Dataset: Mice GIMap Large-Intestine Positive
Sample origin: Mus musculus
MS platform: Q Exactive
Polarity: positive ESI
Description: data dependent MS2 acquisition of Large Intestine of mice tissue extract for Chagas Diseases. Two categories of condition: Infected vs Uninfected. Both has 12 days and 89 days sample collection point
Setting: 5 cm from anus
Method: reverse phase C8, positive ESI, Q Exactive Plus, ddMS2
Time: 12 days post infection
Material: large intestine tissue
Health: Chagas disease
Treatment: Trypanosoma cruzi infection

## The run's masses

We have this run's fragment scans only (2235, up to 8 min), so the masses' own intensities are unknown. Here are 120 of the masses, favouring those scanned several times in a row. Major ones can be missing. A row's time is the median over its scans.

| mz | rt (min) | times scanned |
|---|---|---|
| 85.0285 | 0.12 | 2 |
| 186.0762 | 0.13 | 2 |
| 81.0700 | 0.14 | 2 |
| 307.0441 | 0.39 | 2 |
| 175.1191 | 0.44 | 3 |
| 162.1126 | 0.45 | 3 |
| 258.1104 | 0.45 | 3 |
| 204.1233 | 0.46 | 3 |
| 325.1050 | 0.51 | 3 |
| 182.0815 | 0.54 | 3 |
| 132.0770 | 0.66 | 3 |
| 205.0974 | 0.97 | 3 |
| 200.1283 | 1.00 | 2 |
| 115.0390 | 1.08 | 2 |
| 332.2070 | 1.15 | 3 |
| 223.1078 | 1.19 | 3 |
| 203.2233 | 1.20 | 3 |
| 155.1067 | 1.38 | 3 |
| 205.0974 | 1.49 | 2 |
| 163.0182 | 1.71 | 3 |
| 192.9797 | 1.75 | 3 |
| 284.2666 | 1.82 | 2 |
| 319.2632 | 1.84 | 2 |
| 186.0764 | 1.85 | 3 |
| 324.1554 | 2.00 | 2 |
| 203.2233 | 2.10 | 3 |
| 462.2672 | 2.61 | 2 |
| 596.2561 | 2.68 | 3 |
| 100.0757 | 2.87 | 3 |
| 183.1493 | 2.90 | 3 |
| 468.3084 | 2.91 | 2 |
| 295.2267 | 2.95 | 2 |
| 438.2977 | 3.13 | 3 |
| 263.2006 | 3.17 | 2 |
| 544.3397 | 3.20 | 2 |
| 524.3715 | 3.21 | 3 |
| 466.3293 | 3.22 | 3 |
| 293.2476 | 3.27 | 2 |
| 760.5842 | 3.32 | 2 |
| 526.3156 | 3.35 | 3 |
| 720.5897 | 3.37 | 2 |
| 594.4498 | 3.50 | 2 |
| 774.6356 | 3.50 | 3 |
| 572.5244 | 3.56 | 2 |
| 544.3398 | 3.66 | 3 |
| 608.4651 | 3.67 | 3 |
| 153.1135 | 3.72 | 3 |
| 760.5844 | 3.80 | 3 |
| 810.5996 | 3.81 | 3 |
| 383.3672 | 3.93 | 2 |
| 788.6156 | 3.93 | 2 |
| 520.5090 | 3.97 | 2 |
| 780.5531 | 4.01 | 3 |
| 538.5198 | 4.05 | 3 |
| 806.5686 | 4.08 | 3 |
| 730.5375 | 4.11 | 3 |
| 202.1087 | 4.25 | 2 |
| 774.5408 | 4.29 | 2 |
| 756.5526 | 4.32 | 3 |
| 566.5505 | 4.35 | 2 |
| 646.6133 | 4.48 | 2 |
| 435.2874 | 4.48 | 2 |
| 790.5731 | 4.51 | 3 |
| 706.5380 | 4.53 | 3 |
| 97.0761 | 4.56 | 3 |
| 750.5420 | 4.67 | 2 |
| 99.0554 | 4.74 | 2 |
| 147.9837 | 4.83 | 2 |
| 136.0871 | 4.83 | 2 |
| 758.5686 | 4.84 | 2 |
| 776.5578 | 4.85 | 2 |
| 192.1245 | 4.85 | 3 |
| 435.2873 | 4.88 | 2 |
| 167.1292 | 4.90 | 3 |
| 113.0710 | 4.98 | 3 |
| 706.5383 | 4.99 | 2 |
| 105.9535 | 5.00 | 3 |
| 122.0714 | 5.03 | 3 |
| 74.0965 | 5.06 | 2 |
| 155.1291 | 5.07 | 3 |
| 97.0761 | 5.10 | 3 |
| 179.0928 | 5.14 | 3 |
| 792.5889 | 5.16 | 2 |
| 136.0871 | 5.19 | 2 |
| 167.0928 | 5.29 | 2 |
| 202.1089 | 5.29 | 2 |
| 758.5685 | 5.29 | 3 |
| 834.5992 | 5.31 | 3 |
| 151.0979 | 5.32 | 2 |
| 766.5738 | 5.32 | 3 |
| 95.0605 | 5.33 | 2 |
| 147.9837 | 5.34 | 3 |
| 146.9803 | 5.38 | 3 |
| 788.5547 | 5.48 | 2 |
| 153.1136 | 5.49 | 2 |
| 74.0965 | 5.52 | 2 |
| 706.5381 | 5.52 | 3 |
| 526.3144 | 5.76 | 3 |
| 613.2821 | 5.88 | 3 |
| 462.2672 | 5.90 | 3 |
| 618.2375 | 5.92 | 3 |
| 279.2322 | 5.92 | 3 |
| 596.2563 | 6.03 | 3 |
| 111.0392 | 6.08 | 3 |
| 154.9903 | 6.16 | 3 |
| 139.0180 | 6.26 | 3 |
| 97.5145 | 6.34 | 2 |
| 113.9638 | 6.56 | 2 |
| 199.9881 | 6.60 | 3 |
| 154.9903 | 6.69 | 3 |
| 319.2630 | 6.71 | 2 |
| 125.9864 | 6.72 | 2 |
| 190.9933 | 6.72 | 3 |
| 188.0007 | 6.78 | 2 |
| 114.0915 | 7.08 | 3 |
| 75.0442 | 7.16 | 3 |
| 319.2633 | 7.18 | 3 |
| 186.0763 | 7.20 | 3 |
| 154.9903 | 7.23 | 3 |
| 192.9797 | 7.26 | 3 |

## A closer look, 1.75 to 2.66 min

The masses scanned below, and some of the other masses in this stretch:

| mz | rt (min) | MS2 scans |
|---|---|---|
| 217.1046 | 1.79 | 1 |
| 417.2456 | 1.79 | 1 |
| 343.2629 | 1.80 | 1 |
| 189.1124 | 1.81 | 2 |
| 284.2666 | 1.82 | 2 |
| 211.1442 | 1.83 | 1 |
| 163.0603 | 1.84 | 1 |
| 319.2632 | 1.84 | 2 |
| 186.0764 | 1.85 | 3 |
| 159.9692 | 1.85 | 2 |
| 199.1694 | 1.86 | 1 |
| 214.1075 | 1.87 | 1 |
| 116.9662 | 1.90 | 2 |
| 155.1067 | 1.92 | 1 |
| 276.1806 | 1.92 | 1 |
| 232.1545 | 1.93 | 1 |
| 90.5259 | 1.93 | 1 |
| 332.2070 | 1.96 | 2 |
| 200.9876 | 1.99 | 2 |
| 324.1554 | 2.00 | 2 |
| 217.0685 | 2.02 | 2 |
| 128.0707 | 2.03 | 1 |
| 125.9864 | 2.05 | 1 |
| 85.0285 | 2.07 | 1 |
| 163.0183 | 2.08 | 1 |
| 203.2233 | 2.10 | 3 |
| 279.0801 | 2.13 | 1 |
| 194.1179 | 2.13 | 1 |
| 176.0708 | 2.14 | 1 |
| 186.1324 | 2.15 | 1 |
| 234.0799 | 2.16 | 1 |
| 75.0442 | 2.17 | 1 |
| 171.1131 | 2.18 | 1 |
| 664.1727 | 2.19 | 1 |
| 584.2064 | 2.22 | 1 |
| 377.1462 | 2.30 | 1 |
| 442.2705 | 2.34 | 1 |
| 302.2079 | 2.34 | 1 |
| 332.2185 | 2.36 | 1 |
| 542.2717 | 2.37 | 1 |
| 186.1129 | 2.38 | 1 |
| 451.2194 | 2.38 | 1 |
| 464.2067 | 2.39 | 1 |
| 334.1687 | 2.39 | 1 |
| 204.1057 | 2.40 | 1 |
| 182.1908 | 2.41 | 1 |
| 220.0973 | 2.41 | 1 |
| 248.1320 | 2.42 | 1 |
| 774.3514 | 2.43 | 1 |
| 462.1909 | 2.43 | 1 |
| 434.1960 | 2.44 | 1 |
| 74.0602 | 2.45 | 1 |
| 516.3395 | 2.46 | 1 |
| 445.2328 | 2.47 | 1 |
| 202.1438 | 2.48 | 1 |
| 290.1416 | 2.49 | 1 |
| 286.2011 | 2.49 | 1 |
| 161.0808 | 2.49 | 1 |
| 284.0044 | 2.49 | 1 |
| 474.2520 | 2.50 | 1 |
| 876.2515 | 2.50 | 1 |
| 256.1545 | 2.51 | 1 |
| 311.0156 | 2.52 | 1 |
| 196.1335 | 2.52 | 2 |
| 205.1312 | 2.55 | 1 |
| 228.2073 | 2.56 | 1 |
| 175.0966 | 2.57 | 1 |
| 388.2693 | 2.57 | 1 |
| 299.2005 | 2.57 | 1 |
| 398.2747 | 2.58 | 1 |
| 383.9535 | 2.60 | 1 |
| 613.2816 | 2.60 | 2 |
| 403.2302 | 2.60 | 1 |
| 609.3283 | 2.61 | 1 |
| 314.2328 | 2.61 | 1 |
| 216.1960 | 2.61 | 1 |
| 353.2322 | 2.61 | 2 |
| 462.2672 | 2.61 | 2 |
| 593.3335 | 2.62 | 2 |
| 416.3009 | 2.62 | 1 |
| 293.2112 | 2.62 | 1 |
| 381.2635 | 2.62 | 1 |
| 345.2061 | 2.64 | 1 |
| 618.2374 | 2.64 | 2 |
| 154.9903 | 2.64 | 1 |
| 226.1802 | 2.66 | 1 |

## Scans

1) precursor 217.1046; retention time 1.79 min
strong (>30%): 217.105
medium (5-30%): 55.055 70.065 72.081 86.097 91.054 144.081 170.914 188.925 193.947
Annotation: Low-mass fragments fit 91.054 C7H7+, 86.097 C5H12N+, 72.081 C4H10N+, 70.065 C4H8N+, 55.055 C4H7+. Commonly read as 91.054 (benzyl or tropylium), 86.097 (leucine or isoleucine immonium), 70.065 (proline immonium), though other structures fit. Formula: undetermined. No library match.

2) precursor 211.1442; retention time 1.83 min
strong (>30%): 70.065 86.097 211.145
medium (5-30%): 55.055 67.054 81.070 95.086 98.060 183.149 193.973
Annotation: Fragments: 98.060 C5H8NO+, 86.097 C5H12N+, 81.070 C6H9+, 70.065 C4H8N+. Ion C11H19N2O2+, likely [M+H]+ of C11H18N2O2; structure open. (p = 0.98). Likely class: Carboxylic acids and derivatives.
Candidates for C11H18N2O2 [M+H]+, with the chance of each: 48% Cyclo(proline-leucine), CC(C)CC1NC(=O)C2CCCN2C1=O; 52% not listed

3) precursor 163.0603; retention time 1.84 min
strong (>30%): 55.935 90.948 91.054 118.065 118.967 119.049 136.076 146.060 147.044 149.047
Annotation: Formula: undetermined. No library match.

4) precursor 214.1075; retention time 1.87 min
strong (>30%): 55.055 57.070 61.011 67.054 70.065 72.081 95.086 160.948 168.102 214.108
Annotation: The ion is C10H16NO4+. (p = 0.98)

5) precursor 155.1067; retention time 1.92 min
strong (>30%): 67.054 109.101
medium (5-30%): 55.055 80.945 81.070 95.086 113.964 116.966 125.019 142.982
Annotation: Peaks explained: 109.101 C8H13+, 67.054 C5H7+. Ion C9H15O2+, likely [M+H]+ of C9H14O2; structure open. (p = 0.94).
Candidates for C9H14O2 [M+H]+, with the chance of each: 12% 2-nonen-4-olide, CCCCCC1C=CC(=O)O1; 88% not listed

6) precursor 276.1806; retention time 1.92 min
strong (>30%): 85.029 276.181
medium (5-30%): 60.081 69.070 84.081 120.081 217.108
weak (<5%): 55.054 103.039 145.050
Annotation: Fragments: 217.108 C10H17O5+, 120.081 C8H10N+, 85.029 C4H5O2+, 84.081 C5H10N+, 69.070 C5H9+, 60.081 C3H10N+. Level 3: CAR 6:0;O | C13H25NO5 | [M+H]+. The places of the oxygens and of any double bond are not determined.

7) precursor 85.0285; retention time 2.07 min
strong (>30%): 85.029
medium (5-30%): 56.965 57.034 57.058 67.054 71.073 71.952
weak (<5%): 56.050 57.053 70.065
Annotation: Neutral losses: CO to 57.034. Low-mass fragments fit 57.034 C3H5O+. Formula: undetermined. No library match.

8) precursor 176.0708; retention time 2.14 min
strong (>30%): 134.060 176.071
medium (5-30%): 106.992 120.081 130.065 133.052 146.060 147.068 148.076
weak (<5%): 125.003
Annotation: The ion is C10H10NO2+. (p = 1.00)

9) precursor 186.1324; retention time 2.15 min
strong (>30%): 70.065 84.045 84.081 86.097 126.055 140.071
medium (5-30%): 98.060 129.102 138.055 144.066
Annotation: Low-mass fragments fit 86.097 C5H12N+, 84.081 C5H10N+, 70.065 C4H8N+. Commonly read as 86.097 (leucine or isoleucine immonium), 84.081 (lysine or pipecolate immonium), 70.065 (proline immonium), though other structures fit. Formula: undetermined. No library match.

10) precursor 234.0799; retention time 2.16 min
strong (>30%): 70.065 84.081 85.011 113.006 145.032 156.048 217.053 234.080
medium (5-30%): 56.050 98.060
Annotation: The ion is C9H16NO4S+. (p = 0.98) Likely class: Carboxylic acids and derivatives.

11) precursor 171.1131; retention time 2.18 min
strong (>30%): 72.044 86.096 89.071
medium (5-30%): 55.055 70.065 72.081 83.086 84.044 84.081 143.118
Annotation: Assigned ions: 143.118 C7H15N2O+, 89.071 C3H9N2O+, 86.096 C5H12N+, 72.081 C4H10N+, 72.044 C3H6NO+, 55.055 C4H7+. The ion is C8H15N2O2+. (p = 1.00).
Candidates for C8H14N2O2 [M+H]+, with the chance of each: 19% 2-methyl-5-propan-2-yl-2,5-dihydropyrazine-3,6-diol, CC1N=C(O)C(C(C)C)N=C1O; 4% 3-(2-methylpropyl)piperazine-2,5-dione, CC(C)CC1NC(=O)CNC1=O; 77% not listed

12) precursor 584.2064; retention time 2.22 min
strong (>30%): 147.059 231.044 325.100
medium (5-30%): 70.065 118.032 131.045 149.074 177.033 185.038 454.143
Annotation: Ion C21H38N5O10S2+, likely [M+H]+ of C21H37N5O10S2; structure open. (p = 0.95).
Candidates for C21H37N5O10S2 [M+H]+, with the chance of each: 23% CC(C)(CO)C(O)C(=O)NCCC(=O)NCCSSCC(NC(=O)CCC(N)C(=O)O)C(=O)NCC(=O)O (in silico); 77% not listed

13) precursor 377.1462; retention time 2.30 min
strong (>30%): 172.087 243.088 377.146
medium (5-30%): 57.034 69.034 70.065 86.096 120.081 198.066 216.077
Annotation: Formula C17H20N4O6, ion [M+H]+. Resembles Riboflavin (Cc1cc2nc3c(=O)[nH]c(=O)nc-3n(CC(O)C(O)C(O)CO)c2cc1C) but not peak for peak; possibly an isomer.

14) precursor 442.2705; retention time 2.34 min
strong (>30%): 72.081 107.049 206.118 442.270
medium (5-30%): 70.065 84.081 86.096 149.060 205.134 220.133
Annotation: Ion C25H36N3O4+, likely [M+H]+ of C25H35N3O4; structure open. (p = 0.97).
Candidates for C25H35N3O4 [M+H]+, with the chance of each: 17% NCCCCN(CCCNC(=O)CCc1ccc(O)cc1)C(=O)CCc1ccc(O)cc1 (in silico); 3% O=C(CCc1ccc(O)cc1)NCCCCNCCCNC(=O)CCc1ccc(O)cc1 (in silico); 80% not listed

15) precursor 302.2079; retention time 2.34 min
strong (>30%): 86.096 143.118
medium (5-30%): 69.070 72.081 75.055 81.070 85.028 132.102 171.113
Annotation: Ion C14H28N3O4+, likely [M+H]+ of C14H27N3O4; structure open. (p = 0.98).
Candidates for C14H27N3O4 [M+H]+, with the chance of each: 17% Gly-Ile-Ile, CCC(C)C(NC(=O)C(NC(=O)CN)C(C)CC)C(=O)O; 5% Gly-Leu-Ile, CCC(C)C(NC(=O)C(CC(C)C)NC(=O)CN)C(=O)O; 4% Gly-Ile-Leu, CCC(C)C(NC(=O)CN)C(=O)NC(CC(C)C)C(=O)O; 74% not listed

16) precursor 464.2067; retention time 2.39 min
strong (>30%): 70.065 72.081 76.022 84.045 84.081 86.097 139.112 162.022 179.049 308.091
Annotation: [M+H]+ of C19H33N3O8S; probably 4-hydroxynonenal glutathione, CCCCCC(O)C(CC=O)SCC(NC(=O)CCC(N)C(=O)O)C(=O)NCC(=O)O or a near isomer. (p = 0.85)

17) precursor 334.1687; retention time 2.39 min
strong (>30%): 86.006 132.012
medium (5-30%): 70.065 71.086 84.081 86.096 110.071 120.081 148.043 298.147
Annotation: Ion formula probably C15H28NO5S+. This ion alone may not settle the call. (p = 0.73)

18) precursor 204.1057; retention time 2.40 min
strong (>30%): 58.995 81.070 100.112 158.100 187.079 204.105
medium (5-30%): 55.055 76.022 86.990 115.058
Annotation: Assigned product ions: 187.079 C9H15O2S+, 158.100 C8H16NS+, 100.112 C6H14N+, 86.990 C3H3OS+, 81.070 C6H9+, 58.995 C2H3S+. Ion C9H18NO2S+, likely [M+H]+ of C9H17NO2S; structure open. (p = 1.00).
Candidates for C9H17NO2S [M+H]+, with the chance of each: 27% 2-pentyl-1,3-thiazolidine-4-carboxylic acid, CCCCCC1NC(C(=O)O)CS1; 12% 2-pentan-2-yl-1,3-thiazolidine-4-carboxylic acid, CCCC(C)C1NC(C(=O)O)CS1; 4% CC(C)CCC1NC(C(=O)O)CS1 (in silico); 3% CCC(C)CC1NC(C(=O)O)CS1 (in silico); 54% not listed

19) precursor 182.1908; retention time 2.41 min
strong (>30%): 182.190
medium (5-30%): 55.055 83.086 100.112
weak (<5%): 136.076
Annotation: Peaks explained: 100.112 C6H14N+, 83.086 C6H11+. The ion is C12H24N+. (p = 1.00)

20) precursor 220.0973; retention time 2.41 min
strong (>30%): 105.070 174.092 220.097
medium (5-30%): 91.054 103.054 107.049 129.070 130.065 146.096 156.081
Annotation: The ion is C12H14NO3+. (p = 0.99)

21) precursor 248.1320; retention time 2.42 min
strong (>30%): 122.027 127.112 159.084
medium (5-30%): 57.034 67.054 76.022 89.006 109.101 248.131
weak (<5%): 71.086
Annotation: Ion C11H22NO3S+, likely [M+H]+ of C11H21NO3S; structure open. (p = 0.99). Likely class: Carboxylic acids and derivatives.
Candidates for C11H21NO3S [M+H]+, with the chance of each: 16% CCCCCC(=O)CCSCC(N)C(=O)O (in silico); 84% not listed

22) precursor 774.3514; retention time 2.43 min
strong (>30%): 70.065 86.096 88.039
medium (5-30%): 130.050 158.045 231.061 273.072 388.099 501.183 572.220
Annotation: Ion C32H52N7O15+, likely [M+H]+ of C32H51N7O15; structure open. (p = 0.86)

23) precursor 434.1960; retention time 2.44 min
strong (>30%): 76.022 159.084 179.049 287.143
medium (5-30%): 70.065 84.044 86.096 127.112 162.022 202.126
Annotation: Ion C18H32N3O7S+, likely [M+H]+ of C18H31N3O7S; structure open. (p = 0.95).
Candidates for C18H31N3O7S [M+H]+, with the chance of each: 21% CCCCCC(=O)CCSCC(NC(=O)CCC(N)C(=O)O)C(=O)NCC(=O)O (in silico); 79% not listed

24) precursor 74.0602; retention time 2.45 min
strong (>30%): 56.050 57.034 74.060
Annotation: Neutral losses: NH3 to 57.034, H2O to 56.050. Fragment formulas: 57.034 C3H5O+, 56.050 C3H6N+. Ion C3H8NO+, likely [M+H]+ of C3H7NO; structure open. (p = 0.92).
Candidates for C3H7NO [M+H]+, with the chance of each: 32% Aminoacetone, CC(=O)CN; 68% not listed

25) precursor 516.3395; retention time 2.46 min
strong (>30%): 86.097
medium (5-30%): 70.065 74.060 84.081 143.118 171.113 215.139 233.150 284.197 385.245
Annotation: Ion C24H46N5O7+, likely [M+H]+ of C24H45N5O7; structure open. (p = 0.96)

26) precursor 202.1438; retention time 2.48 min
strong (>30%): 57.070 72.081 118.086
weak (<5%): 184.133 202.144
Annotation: Ion C10H20NO3+, likely [M+H]+ of C10H19NO3; structure open. (p = 0.99).
Candidates for C10H19NO3 [M+H]+, with the chance of each: 7% 3-methyl-2-(2-methylbutanoylamino)butanoic acid, CCC(C)C(=O)NC(C(=O)O)C(C)C (in silico); 4% CC(C)CC(=O)NC(C(=O)O)C(C)C; 89% not listed

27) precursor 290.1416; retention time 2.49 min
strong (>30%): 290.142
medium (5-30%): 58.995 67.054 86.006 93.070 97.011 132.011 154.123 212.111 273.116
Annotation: Ion C13H24NO4S+, likely [M+H]+ of C13H23NO4S; structure open. (p = 0.99).
Candidates for C13H23NO4S [M+H]+, with the chance of each: 19% COC(=O)CCCCCCCC1NC(C(=O)O)CS1 (in silico); 81% not listed

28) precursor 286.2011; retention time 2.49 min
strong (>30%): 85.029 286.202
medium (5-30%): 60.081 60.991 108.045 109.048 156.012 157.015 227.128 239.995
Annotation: Fragments: 227.128 C12H19O4+, 85.029 C4H5O2+, 60.991 CHO3+, 60.081 C3H10N+. acylcarnitine; CAR 8:1; C15H27NO4; [M+H]+. Double-bond position and branching are not determined.

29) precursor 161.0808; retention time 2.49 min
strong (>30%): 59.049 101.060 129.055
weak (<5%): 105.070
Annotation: Ion C7H13O4+, likely [M+H]+ of C7H12O4; structure open. (p = 0.97).
Candidates for C7H12O4 [M+H]+, with the chance of each: 37% Dimethyl glutarate, COC(=O)CCCC(=O)OC; 4% Methyl hexanedioate, COC(=O)CCCCC(=O)O; 3% dimethyl 2-methylbutanedioate, COC(=O)CC(C)C(=O)OC; 56% not listed

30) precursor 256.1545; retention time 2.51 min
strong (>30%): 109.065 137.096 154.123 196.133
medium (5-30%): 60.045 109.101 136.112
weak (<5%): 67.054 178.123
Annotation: Assigned ions: 196.133 C11H18NO2+, 154.123 C9H16NO+, 137.096 C9H13O+. The ion is C13H22NO4+. (p = 0.99)

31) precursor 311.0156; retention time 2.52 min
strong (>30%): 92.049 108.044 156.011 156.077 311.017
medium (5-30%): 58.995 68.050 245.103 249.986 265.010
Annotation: Neutral losses: CH2O2 to 265.010. The ion is C12H11N2O4S2+. (p = 0.97) Likely class: Carboxylic acids and derivatives. This scan alone may not settle the call.

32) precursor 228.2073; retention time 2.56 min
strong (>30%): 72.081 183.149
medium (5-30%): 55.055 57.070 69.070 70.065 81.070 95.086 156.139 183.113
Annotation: The ion is C12H26N3O+. (p = 0.96)

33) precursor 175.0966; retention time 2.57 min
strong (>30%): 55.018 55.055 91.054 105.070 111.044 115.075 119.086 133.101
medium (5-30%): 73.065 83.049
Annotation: Neutral losses: C2H4O2 to 115.075. Assigned product ions: 111.044 C6H7O2+, 55.018 C3H3O+. Ion C8H15O4+, likely [M+H]+ of C8H14O4; structure open. (p = 0.99).
Candidates for C8H14O4 [M+H]+, with the chance of each: 13% Dimethyl adipate, COC(=O)CCCCC(=O)OC; 87% not listed

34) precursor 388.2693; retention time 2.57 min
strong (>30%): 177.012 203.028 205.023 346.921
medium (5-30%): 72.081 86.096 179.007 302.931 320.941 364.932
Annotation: The ion is C20H38NO6+. This scan alone may not settle the call. Much of the strong signal is not assigned to this ion.

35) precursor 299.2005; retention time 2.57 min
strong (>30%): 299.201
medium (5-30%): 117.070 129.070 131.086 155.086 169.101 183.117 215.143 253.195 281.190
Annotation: The ion is C20H27O2+. (p = 1.00)

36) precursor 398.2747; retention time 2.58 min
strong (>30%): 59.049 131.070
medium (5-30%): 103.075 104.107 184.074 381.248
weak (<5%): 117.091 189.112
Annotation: The ion is C18H40NO8+. (p = 1.00)

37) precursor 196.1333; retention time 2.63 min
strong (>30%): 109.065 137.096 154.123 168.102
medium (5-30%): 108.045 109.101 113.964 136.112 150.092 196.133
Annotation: The ion is C11H18NO2+. (p = 1.00)

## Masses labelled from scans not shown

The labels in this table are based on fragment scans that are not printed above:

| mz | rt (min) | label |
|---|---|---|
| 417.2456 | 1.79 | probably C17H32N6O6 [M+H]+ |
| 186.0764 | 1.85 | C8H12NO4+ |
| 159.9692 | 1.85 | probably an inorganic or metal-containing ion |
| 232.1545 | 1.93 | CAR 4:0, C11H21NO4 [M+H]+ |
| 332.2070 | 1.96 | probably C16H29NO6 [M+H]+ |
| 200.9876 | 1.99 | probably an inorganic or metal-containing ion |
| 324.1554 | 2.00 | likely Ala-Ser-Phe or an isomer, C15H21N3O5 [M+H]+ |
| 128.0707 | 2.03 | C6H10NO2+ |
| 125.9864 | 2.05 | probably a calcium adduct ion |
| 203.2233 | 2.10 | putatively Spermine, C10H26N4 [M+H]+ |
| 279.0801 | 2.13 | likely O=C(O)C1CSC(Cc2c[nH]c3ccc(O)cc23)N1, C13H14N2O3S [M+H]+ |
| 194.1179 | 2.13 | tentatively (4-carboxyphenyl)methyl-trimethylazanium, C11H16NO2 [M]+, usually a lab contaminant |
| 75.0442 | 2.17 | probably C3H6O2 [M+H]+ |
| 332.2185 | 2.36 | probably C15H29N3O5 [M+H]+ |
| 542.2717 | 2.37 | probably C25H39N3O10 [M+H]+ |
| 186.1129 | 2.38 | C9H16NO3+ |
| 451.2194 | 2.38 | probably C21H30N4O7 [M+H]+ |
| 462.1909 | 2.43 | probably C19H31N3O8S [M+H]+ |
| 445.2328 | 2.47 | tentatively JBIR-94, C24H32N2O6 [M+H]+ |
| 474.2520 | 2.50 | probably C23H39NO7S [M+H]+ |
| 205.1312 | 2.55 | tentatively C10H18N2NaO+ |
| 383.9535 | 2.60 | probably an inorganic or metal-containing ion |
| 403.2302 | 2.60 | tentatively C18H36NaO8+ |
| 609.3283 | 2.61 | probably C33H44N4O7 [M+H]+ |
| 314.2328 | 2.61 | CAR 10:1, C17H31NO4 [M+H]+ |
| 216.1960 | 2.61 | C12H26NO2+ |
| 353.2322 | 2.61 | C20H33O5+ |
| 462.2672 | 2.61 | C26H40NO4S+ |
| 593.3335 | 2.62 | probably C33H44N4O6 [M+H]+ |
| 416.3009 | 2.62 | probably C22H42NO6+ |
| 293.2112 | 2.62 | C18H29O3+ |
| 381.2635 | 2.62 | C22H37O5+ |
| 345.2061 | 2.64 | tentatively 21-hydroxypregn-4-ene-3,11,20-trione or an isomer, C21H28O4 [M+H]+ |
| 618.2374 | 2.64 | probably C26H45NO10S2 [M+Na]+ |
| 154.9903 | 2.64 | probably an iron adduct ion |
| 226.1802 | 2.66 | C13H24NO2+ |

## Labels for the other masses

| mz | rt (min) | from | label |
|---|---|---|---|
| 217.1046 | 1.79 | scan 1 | unknown |
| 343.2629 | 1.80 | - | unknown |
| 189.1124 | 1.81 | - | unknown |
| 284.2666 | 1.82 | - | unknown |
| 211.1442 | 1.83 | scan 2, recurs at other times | probably C11H18N2O2 [M+H]+ (perhaps background, or a peak's tail) |
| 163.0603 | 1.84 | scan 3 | unknown |
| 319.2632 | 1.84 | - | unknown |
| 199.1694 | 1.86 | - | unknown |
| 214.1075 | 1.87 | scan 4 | C10H16NO4+ |
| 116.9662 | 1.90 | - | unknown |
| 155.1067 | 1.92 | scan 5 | probably C9H14O2 [M+H]+ |
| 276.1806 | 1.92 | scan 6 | CAR 6:0;O, C13H25NO5 [M+H]+ |
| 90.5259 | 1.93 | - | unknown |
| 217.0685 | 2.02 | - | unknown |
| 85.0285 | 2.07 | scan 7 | unknown |
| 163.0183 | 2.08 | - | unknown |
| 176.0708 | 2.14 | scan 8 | C10H10NO2+ |
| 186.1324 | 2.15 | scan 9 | unknown |
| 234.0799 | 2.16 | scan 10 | C9H16NO4S+ |
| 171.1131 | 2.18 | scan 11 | C8H15N2O2+ |
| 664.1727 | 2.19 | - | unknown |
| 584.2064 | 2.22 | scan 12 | probably C21H37N5O10S2 [M+H]+ |
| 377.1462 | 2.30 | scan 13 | tentatively Riboflavin or an isomer, C17H20N4O6 [M+H]+ |
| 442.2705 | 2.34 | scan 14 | probably C25H35N3O4 [M+H]+ |
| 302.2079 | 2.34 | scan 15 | probably C14H27N3O4 [M+H]+ |
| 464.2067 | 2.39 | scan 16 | likely 4-hydroxynonenal glutathione or an isomer, C19H33N3O8S [M+H]+ |
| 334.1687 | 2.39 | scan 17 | tentatively C15H28NO5S+ |
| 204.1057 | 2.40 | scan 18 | probably C9H17NO2S [M+H]+ |
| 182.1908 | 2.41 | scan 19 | C12H24N+ |
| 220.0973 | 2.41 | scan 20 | C12H14NO3+ |
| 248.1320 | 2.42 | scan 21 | probably C11H21NO3S [M+H]+ |
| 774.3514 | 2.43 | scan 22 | probably C32H51N7O15 [M+H]+ |
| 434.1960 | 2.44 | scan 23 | probably C18H31N3O7S [M+H]+ |
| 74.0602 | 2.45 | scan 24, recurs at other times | probably C3H7NO [M+H]+ (perhaps background, or a peak's tail) |
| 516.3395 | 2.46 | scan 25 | probably C24H45N5O7 [M+H]+ |
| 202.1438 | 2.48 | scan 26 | probably C10H19NO3 [M+H]+ |
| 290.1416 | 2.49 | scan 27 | probably C13H23NO4S [M+H]+ |
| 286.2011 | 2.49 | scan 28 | CAR 8:1, C15H27NO4 [M+H]+ |
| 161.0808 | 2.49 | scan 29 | probably C7H12O4 [M+H]+ |
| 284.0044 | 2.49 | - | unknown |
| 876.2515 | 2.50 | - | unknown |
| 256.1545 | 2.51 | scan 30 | C13H22NO4+ |
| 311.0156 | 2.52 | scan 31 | probably C12H11N2O4S2+ |
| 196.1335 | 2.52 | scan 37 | C11H18NO2+ |
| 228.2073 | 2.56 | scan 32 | C12H26N3O+ |
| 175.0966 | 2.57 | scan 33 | probably C8H14O4 [M+H]+ |
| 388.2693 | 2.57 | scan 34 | probably C20H38NO6+ (the spectrum may be mixed) |
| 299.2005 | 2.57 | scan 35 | C20H27O2+ |
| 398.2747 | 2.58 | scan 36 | C18H40NO8+ |
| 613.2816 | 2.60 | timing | probably [M+NH4]+ of the molecule that gives 618.2374 (C26H45NO10S2) |

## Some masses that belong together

- At 2.64 min, 2 masses probably come from one molecule, C26H45NO10S2: 618.2374 [M+Na]+ and 613.2816 [M+NH4]+.